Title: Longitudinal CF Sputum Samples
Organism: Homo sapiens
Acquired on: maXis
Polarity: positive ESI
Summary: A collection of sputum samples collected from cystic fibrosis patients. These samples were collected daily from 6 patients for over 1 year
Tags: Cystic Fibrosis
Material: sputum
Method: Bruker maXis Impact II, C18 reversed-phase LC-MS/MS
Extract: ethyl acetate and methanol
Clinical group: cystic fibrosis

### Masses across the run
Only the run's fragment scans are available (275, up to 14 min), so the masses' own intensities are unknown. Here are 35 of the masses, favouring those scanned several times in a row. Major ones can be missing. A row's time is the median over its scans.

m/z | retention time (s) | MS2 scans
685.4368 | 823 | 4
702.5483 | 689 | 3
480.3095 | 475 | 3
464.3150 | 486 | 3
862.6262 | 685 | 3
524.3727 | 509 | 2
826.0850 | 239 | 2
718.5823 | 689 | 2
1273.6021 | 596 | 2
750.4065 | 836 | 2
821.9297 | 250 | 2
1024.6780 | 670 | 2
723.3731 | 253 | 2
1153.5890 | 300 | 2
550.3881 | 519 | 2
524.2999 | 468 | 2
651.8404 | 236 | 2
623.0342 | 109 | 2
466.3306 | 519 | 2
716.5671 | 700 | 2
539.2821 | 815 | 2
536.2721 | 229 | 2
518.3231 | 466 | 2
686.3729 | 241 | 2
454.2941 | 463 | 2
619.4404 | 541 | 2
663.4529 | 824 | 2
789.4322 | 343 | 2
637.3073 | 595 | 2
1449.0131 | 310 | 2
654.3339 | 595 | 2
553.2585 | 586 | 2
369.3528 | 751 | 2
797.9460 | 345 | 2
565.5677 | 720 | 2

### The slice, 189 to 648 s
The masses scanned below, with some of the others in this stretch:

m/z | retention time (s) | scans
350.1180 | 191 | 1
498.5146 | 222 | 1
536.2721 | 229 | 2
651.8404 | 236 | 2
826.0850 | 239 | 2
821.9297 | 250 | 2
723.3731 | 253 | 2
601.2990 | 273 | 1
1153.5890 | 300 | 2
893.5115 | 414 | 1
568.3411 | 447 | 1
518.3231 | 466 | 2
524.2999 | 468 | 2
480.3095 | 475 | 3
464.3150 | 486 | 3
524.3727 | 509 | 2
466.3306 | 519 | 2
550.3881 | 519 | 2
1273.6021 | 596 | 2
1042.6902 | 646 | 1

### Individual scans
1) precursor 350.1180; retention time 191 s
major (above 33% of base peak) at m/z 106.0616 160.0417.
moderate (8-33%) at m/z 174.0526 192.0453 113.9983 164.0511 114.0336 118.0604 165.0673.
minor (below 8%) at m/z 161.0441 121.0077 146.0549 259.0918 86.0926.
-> Putatively Ampicillin (C16H19N3O4S, [M+H]+): CC1(C)SC2C(NC(=O)C(N)c3ccccc3)C(=O)N2C1C(=O)O.
Peaks:
- 118.0604 C3H8N3O2+
- 160.0417 C6H10NO2S+

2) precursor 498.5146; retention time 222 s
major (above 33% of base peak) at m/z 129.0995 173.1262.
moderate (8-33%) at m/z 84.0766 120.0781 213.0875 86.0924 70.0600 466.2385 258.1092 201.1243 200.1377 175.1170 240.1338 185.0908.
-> Unassigned.

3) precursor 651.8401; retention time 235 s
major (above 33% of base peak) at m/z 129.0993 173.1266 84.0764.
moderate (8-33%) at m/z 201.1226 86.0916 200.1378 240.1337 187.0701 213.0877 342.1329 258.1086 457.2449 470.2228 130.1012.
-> No annotation.

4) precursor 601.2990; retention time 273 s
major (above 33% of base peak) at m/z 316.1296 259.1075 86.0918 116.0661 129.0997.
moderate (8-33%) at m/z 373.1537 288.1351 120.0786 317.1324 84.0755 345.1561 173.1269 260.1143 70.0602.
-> No confident match or formula.

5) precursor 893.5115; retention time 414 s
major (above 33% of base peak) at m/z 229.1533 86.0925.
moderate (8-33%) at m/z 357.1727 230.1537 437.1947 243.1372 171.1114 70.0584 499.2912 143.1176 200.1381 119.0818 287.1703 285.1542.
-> Small ions: 143.1176 C7H15N2O+, 119.0818 C4H11N2O2+.

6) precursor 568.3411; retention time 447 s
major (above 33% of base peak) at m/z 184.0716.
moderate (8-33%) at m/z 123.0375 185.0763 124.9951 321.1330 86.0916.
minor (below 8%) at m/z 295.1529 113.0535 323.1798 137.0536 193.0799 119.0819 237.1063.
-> The ion is C30H51NO7P+. This scan alone may not settle the call.

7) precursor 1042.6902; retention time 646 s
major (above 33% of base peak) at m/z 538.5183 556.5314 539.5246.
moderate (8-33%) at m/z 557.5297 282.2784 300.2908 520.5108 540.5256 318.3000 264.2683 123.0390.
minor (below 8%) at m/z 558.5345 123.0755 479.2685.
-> Ion formula probably C52H100NO19+. Some main peaks are unassigned, so the spectrum may be mixed.

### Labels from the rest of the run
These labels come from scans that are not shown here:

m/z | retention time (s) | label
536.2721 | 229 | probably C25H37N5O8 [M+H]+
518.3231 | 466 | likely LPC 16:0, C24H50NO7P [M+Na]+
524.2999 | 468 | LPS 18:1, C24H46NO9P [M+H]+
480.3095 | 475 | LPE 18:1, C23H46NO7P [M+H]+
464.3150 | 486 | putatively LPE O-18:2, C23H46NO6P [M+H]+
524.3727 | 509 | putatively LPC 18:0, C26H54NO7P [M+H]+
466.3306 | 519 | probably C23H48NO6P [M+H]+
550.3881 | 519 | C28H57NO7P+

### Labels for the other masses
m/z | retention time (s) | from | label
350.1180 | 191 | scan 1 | putatively Ampicillin, C16H19N3O4S [M+H]+
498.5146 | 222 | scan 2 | unknown
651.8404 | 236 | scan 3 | unknown
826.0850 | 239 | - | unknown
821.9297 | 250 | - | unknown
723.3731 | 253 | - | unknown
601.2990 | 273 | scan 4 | unknown
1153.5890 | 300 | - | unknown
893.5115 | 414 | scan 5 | unknown
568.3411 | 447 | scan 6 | probably C30H51NO7P+
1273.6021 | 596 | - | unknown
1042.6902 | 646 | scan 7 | tentatively C52H100NO19+ (the spectrum may be mixed)